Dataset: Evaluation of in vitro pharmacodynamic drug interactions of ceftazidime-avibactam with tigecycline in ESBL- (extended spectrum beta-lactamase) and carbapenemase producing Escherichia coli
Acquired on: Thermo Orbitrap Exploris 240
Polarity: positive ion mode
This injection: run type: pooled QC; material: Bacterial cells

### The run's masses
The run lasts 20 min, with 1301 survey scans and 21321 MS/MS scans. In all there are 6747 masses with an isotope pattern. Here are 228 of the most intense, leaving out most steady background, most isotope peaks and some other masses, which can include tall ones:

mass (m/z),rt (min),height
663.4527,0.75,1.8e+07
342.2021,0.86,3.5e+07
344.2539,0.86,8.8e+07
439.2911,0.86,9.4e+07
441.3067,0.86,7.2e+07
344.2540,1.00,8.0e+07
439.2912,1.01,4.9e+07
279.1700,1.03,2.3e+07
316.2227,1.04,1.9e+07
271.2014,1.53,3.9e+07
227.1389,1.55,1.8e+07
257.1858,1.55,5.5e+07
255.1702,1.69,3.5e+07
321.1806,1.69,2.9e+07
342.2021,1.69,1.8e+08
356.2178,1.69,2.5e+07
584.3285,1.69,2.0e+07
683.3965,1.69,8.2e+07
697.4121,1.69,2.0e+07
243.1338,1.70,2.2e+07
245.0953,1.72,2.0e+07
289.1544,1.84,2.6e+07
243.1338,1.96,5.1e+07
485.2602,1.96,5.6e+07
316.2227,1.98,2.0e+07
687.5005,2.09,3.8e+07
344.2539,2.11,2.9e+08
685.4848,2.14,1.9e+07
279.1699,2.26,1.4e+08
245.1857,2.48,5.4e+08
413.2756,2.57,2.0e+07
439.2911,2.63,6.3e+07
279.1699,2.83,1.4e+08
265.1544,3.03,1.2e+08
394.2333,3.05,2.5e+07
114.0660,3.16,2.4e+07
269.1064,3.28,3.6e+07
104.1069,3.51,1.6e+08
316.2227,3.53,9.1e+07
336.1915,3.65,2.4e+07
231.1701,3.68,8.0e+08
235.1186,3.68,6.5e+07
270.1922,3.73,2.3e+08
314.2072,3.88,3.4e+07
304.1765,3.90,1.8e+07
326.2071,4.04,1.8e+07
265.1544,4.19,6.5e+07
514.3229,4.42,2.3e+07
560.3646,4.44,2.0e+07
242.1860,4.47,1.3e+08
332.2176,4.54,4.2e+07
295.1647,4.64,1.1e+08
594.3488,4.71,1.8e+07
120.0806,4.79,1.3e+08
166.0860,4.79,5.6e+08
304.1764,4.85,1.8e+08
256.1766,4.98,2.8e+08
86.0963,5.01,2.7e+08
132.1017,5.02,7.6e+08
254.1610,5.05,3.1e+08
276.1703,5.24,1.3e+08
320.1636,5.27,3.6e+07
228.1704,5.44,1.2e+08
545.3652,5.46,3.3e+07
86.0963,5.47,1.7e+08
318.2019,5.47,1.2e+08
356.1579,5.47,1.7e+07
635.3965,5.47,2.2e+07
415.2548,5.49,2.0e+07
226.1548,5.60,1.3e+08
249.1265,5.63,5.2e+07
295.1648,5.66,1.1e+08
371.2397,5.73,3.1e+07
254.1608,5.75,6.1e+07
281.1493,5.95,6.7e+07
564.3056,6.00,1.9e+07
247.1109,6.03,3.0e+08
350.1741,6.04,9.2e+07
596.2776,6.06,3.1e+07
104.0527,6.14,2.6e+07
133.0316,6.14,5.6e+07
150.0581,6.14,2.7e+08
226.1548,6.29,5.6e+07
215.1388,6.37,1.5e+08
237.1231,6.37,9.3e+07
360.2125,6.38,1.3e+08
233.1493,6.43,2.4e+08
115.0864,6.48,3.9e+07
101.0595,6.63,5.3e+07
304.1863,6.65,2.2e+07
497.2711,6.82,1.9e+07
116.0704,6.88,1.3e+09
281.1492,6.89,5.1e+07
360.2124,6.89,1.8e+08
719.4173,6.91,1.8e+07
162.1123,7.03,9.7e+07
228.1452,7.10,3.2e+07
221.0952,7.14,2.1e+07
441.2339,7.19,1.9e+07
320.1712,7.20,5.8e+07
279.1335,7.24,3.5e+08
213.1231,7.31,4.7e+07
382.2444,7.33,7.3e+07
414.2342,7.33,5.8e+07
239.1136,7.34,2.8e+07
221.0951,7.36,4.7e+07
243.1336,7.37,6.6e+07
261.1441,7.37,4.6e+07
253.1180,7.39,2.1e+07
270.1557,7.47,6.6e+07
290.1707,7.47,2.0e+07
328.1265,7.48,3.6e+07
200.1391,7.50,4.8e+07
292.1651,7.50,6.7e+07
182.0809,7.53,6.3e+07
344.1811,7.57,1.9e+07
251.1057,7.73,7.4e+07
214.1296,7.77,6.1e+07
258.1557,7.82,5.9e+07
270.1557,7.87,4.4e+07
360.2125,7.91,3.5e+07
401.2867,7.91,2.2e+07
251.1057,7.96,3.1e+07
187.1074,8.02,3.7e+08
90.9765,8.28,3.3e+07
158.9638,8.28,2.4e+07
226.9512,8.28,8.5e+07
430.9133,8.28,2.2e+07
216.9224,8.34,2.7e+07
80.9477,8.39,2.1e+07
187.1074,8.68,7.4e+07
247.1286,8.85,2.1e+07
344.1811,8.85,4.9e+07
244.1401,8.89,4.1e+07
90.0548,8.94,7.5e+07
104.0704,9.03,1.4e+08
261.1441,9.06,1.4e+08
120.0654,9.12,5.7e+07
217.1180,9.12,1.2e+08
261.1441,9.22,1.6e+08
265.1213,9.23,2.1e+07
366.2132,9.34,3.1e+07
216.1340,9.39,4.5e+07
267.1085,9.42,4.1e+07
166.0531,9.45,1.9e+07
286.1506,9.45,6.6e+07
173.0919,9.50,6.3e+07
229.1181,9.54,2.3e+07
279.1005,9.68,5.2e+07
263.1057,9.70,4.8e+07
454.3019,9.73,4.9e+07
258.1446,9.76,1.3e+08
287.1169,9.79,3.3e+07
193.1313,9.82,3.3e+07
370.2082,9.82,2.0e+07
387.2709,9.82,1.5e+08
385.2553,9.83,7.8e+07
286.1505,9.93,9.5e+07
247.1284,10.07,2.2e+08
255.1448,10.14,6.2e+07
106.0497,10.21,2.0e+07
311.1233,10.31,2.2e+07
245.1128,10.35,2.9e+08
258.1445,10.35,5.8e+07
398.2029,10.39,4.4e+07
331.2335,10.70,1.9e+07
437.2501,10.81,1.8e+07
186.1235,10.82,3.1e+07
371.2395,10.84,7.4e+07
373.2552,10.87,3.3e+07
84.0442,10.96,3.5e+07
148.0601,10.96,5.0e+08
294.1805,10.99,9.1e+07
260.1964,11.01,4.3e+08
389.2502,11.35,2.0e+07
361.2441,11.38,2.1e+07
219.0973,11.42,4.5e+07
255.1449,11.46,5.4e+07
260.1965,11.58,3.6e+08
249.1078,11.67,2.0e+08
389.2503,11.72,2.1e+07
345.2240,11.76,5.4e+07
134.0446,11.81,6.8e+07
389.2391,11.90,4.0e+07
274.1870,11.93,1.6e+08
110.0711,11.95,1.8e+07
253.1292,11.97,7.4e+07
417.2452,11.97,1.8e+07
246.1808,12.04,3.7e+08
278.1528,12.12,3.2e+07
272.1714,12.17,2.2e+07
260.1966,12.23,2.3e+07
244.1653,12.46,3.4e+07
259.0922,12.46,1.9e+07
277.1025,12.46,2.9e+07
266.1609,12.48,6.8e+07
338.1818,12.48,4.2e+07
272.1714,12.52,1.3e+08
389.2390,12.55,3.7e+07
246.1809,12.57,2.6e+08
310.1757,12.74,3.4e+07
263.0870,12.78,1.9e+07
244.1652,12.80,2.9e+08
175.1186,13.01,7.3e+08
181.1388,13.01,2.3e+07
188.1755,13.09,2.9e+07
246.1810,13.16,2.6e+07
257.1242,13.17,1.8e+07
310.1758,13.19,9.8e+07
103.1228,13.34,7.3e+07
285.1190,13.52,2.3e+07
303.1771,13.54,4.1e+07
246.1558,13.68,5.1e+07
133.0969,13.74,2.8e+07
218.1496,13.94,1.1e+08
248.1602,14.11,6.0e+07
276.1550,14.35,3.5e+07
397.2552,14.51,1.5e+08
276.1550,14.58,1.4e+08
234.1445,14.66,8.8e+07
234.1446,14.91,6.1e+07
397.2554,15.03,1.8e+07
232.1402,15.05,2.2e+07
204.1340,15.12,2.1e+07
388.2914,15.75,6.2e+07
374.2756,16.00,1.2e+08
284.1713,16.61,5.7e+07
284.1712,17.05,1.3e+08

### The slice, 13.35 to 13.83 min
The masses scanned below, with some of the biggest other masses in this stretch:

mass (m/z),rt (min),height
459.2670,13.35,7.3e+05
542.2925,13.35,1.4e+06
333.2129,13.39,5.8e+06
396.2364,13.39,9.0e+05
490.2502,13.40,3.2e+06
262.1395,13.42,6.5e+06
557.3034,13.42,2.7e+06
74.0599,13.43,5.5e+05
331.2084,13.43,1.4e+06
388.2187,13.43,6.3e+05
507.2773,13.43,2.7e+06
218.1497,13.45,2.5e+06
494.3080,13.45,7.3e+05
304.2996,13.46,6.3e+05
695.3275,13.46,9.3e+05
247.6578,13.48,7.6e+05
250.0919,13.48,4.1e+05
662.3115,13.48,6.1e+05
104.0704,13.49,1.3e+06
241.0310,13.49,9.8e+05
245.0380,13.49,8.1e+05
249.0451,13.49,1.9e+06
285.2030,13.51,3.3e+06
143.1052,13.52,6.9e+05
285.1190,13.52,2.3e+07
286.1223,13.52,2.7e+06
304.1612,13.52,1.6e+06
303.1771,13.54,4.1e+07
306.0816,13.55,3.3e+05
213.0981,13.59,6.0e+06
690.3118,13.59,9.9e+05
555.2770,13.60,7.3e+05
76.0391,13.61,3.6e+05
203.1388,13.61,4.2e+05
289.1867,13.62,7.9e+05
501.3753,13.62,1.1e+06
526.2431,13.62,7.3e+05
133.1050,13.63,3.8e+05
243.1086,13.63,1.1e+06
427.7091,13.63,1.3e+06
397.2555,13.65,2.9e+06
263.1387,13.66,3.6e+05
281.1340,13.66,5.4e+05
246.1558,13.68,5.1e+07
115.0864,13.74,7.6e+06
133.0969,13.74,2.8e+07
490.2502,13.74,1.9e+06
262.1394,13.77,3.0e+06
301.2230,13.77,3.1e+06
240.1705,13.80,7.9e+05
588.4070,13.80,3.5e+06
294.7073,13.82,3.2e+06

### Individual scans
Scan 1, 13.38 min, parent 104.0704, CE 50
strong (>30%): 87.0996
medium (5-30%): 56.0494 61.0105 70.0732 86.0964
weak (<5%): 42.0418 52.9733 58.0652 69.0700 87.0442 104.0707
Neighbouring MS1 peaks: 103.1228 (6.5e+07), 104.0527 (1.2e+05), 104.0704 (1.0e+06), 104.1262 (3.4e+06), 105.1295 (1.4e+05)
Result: Ion C4H10NO2+, likely [M+H]+ of C4H9NO2; structure open. Much of the strong signal is not assigned to this ion. The spectrum may be mixed.

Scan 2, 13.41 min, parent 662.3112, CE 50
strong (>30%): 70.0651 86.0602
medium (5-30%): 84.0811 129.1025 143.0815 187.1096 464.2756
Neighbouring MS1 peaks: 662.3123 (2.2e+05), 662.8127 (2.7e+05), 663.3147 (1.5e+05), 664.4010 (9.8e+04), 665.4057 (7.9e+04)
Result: By mass alone: 143.0815 C6H11N2O2+, 129.1025 C6H13N2O+, 86.0602 C4H8NO+, 84.0811 C5H10N+, 70.0651 C4H8N+. Commonly read as 84.0811 (lysine or pipecolate immonium), 70.0651 (proline immonium), though other structures fit. Formula: undetermined. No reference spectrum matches.

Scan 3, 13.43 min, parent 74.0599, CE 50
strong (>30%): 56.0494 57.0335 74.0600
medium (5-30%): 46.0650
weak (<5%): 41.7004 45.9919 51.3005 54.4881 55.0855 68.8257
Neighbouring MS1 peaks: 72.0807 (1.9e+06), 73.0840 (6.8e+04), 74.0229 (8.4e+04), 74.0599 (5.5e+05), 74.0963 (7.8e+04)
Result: Precursor loses NH3 to 57.0335, H2O to 56.0494. Ion C3H8NO+, likely [M+H]+ of C3H7NO; structure open.
Candidates for C3H7NO [M+H]+, with the chance of each: Aminoacetone, CC(=O)CN, p=0.39 | Propanamide, CCC(N)=O, p=0.09 | 2-aminoprop-2-en-1-ol, C=C(N)CO, p=0.03 | none of these, p=0.49

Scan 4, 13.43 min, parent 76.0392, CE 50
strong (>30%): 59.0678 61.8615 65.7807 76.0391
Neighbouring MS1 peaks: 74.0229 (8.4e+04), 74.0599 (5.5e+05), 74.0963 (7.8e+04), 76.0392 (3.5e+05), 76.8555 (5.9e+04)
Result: Ion formula probably C2H6NO2+. This scan alone may not settle the call. Much of the strong signal is not assigned to this ion.

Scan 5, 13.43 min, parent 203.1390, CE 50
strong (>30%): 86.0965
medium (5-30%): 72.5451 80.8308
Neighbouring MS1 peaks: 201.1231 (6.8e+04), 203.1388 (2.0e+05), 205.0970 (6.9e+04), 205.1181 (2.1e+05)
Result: Ion C9H19N2O3+, likely [M+H]+ of C9H18N2O3; structure open. Class: Carboxylic acids and derivatives. This scan alone may not settle the call.
Candidates for C9H18N2O3 [M+H]+, with the chance of each: Ala-Ile, CCC(C)C(NC(=O)C(C)N)C(=O)O, p=0.22 | Ala-Leu, CC(C)CC(NC(=O)C(C)N)C(=O)O, p=0.04 | none of these, p=0.74

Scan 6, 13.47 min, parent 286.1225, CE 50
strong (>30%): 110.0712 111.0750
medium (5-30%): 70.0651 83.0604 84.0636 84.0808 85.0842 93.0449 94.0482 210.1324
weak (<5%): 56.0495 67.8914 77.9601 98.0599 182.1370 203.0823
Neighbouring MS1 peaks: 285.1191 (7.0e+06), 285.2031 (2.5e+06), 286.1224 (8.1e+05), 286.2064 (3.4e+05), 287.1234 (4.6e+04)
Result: Ion C11H17N4O5+, likely [M+H]+ of C11H16N4O5; structure open. Class: Carboxylic acids and derivatives. The selected precursor is its M+1 isotope peak.

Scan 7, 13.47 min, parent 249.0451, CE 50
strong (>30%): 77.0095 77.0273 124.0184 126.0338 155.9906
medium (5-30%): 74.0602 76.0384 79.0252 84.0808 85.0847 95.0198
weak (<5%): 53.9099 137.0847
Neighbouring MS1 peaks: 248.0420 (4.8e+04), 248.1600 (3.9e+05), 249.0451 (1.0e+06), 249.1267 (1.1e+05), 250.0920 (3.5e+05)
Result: Formula: undetermined. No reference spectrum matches.

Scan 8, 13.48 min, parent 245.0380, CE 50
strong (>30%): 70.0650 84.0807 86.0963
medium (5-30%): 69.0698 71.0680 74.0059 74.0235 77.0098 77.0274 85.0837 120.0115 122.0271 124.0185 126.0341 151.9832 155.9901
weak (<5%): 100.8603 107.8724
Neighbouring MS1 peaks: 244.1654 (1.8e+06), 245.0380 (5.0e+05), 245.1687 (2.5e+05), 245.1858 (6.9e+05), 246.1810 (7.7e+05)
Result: By mass alone: 74.0235 C2H4NO2+. Formula: undetermined. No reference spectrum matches. The spectrum may be mixed.

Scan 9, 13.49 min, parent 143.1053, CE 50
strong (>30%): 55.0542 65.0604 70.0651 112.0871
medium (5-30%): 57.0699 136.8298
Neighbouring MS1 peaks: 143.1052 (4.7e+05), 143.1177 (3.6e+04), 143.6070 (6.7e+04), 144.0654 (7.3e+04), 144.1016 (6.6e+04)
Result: By mass alone: 112.0871 C5H10N3+, 70.0651 C4H8N+, 57.0699 C4H9+, 55.0542 C4H7+. Commonly read as 70.0651 (proline immonium), though other structures fit. Formula: undetermined. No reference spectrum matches.

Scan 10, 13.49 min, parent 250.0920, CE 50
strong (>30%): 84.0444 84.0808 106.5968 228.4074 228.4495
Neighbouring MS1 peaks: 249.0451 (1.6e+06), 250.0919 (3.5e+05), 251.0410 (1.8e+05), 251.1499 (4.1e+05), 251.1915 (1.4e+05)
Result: Ion formula probably C9H16NO7+. This scan alone may not settle the call. Much of the strong signal is not assigned to this ion.

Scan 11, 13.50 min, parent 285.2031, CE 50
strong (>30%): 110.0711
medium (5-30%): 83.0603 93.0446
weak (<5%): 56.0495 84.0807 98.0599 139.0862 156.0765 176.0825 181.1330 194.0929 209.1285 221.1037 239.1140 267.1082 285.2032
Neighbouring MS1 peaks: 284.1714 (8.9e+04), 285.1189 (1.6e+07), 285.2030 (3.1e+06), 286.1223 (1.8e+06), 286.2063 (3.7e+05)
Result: By mass alone: 110.0711 C5H8N3+, 93.0446 C5H5N2+, 83.0603 C4H7N2+. Commonly read as 110.0711 (histidine immonium), though other structures fit. Candidate ion formulas, none certain: C12H25N6O2+ 0.58. If right, neutral C12H24N6O2, [M+H]+. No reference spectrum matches. The spectrum may be mixed.

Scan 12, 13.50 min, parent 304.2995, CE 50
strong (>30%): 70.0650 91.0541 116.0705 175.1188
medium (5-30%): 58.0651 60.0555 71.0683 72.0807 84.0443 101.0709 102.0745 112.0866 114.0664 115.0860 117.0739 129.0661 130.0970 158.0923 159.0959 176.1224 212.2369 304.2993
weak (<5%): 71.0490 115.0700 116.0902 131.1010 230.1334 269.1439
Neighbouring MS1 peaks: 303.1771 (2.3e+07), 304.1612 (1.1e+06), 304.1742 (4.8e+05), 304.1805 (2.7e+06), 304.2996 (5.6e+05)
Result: [M]+ of C21H38N; probably Benzododecinium, CCCCCCCCCCCC[N+](C)(C)Cc1ccccc1 or a near isomer. Much of the strong signal is not assigned to this ion. The spectrum may be mixed.

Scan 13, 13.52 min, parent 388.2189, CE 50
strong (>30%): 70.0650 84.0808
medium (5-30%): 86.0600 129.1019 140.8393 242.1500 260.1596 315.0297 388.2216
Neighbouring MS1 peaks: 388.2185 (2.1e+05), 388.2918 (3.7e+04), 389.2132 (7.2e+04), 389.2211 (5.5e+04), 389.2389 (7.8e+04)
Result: Ion formula probably C16H30N5O6+.

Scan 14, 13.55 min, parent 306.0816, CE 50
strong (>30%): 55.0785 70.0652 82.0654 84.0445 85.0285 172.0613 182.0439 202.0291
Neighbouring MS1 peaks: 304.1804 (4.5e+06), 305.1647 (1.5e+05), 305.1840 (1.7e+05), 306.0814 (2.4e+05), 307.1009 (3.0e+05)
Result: Ion C11H16NO9+, likely [M+H]+ of C11H15NO9; structure open.

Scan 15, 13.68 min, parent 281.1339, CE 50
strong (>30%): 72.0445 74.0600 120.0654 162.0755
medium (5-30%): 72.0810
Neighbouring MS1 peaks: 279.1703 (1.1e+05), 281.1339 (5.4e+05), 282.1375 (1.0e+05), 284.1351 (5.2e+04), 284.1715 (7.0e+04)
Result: Ion formula probably C10H21N2O7+.
Candidates for C10H20N2O7 [M+H]+, with the chance of each: CC(O)C(N)C(=O)OC1OC(CO)C(O)C(O)C1N, p=0.15 | CC(O)C(NC1OC(CO)C(O)C(O)C1N)C(=O)O, p=0.03 | none of these, p=0.82

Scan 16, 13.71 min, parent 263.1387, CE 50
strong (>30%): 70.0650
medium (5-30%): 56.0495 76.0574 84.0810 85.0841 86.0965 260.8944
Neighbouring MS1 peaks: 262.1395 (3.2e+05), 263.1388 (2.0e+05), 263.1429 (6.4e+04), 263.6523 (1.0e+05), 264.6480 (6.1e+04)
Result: Ion C14H19N2O3+, likely [M+H]+ of C14H18N2O3; structure open.
Candidates for C14H18N2O3 [M+H]+, with the chance of each: Prolylyphenylalanine, O=C(O)C(Cc1ccccc1)NC(=O)C1CCCN1, p=0.16 | none of these, p=0.84

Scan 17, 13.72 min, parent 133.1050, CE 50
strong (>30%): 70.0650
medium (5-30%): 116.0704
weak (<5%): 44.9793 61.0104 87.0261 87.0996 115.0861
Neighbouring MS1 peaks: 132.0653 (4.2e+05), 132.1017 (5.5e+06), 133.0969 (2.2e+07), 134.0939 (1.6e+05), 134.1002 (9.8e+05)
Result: Ion C6H14NO2+, likely [M+H]+ of C6H13NO2; structure open. The selected precursor is its M+1 isotope peak. The spectrum may be mixed.

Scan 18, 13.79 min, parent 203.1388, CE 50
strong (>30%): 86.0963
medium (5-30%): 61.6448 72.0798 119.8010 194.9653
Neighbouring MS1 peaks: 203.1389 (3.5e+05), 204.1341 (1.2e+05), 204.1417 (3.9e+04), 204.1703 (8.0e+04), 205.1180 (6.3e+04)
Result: Ion formula C9H19N2O3+; adduct and structure open. Class: Carboxylic acids and derivatives.
Candidates for C9H18N2O3 [M+H]+, with the chance of each: Leu-ala, CC(C)CC(N)C(=O)NC(C)C(=O)O, p=0.29 | Ala-Ile, CCC(C)C(NC(=O)C(C)N)C(=O)O, p=0.05 | Ala-Leu, CC(C)CC(NC(=O)C(C)N)C(=O)O, p=0.05 | none of these, p=0.61

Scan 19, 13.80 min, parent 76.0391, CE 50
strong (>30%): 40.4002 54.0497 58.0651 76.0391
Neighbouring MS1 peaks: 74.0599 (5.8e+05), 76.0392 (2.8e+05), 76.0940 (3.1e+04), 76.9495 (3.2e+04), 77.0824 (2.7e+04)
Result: Ion formula probably C2H6NO2+. This scan alone may not settle the call. Much of the strong signal is not assigned to this ion.

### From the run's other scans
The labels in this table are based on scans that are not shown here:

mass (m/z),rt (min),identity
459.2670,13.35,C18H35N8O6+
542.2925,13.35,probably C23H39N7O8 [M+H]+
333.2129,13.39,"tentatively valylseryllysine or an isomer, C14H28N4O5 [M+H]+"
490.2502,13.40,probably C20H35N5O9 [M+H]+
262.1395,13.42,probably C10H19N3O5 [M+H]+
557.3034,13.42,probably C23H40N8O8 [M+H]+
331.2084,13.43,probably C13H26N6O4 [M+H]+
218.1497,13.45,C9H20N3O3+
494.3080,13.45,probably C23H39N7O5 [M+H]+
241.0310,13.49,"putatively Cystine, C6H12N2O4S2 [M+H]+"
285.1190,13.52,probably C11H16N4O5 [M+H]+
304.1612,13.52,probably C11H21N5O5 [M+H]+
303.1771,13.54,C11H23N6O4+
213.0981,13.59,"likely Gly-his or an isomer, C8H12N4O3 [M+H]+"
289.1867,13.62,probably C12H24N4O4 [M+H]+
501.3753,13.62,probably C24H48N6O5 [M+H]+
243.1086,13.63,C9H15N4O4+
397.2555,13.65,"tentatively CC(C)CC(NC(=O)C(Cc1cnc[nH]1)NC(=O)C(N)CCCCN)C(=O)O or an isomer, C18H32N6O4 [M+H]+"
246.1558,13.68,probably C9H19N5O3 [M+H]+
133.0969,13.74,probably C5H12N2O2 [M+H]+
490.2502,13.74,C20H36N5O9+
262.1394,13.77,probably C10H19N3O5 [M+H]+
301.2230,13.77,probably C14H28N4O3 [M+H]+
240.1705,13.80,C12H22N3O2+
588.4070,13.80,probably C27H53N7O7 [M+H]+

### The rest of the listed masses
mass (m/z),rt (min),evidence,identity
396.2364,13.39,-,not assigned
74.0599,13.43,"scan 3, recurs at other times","probably C3H7NO [M+H]+ (perhaps background, or a peak's tail)"
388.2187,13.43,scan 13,tentatively C16H30N5O6+
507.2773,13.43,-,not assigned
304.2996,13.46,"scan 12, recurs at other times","likely Benzododecinium or an isomer, C21H38N [M]+ (the spectrum may be mixed), usually a lab contaminant (perhaps background, or a peak's tail)"
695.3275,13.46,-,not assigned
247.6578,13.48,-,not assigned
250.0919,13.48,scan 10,tentatively C9H16NO7+ (the spectrum may be mixed)
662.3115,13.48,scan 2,not assigned
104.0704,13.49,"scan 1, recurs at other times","probably C4H9NO2 [M+H]+ (the spectrum may be mixed) (perhaps background, or a peak's tail)"
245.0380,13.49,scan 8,not assigned
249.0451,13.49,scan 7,not assigned
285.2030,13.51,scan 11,not assigned
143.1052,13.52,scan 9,not assigned
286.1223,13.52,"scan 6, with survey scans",probably an isotope peak of 285.1190
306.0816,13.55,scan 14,probably C11H15NO9 [M+H]+
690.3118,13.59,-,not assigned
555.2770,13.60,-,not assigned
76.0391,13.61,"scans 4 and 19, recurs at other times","tentatively C2H6NO2+ (the spectrum may be mixed) (perhaps background, or a peak's tail)"
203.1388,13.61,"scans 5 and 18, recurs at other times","probably C9H18N2O3 [M+H]+ (perhaps background, or a peak's tail)"
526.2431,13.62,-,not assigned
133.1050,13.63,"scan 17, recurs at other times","perhaps an isotope peak of C6H14NO2+ (perhaps background, or a peak's tail)"
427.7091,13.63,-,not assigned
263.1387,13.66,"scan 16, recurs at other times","probably C14H18N2O3 [M+H]+ (perhaps background, or a peak's tail)"
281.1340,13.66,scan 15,tentatively C10H21N2O7+
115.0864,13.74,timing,probably [M+H-H2O]+ of the molecule that gives 133.0969 (C5H12N2O2)
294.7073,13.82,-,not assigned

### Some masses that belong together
- At 13.74 min, 2 masses probably come from one molecule, C5H12N2O2: 133.0969 [M+H]+ and 115.0864 [M+H-H2O]+.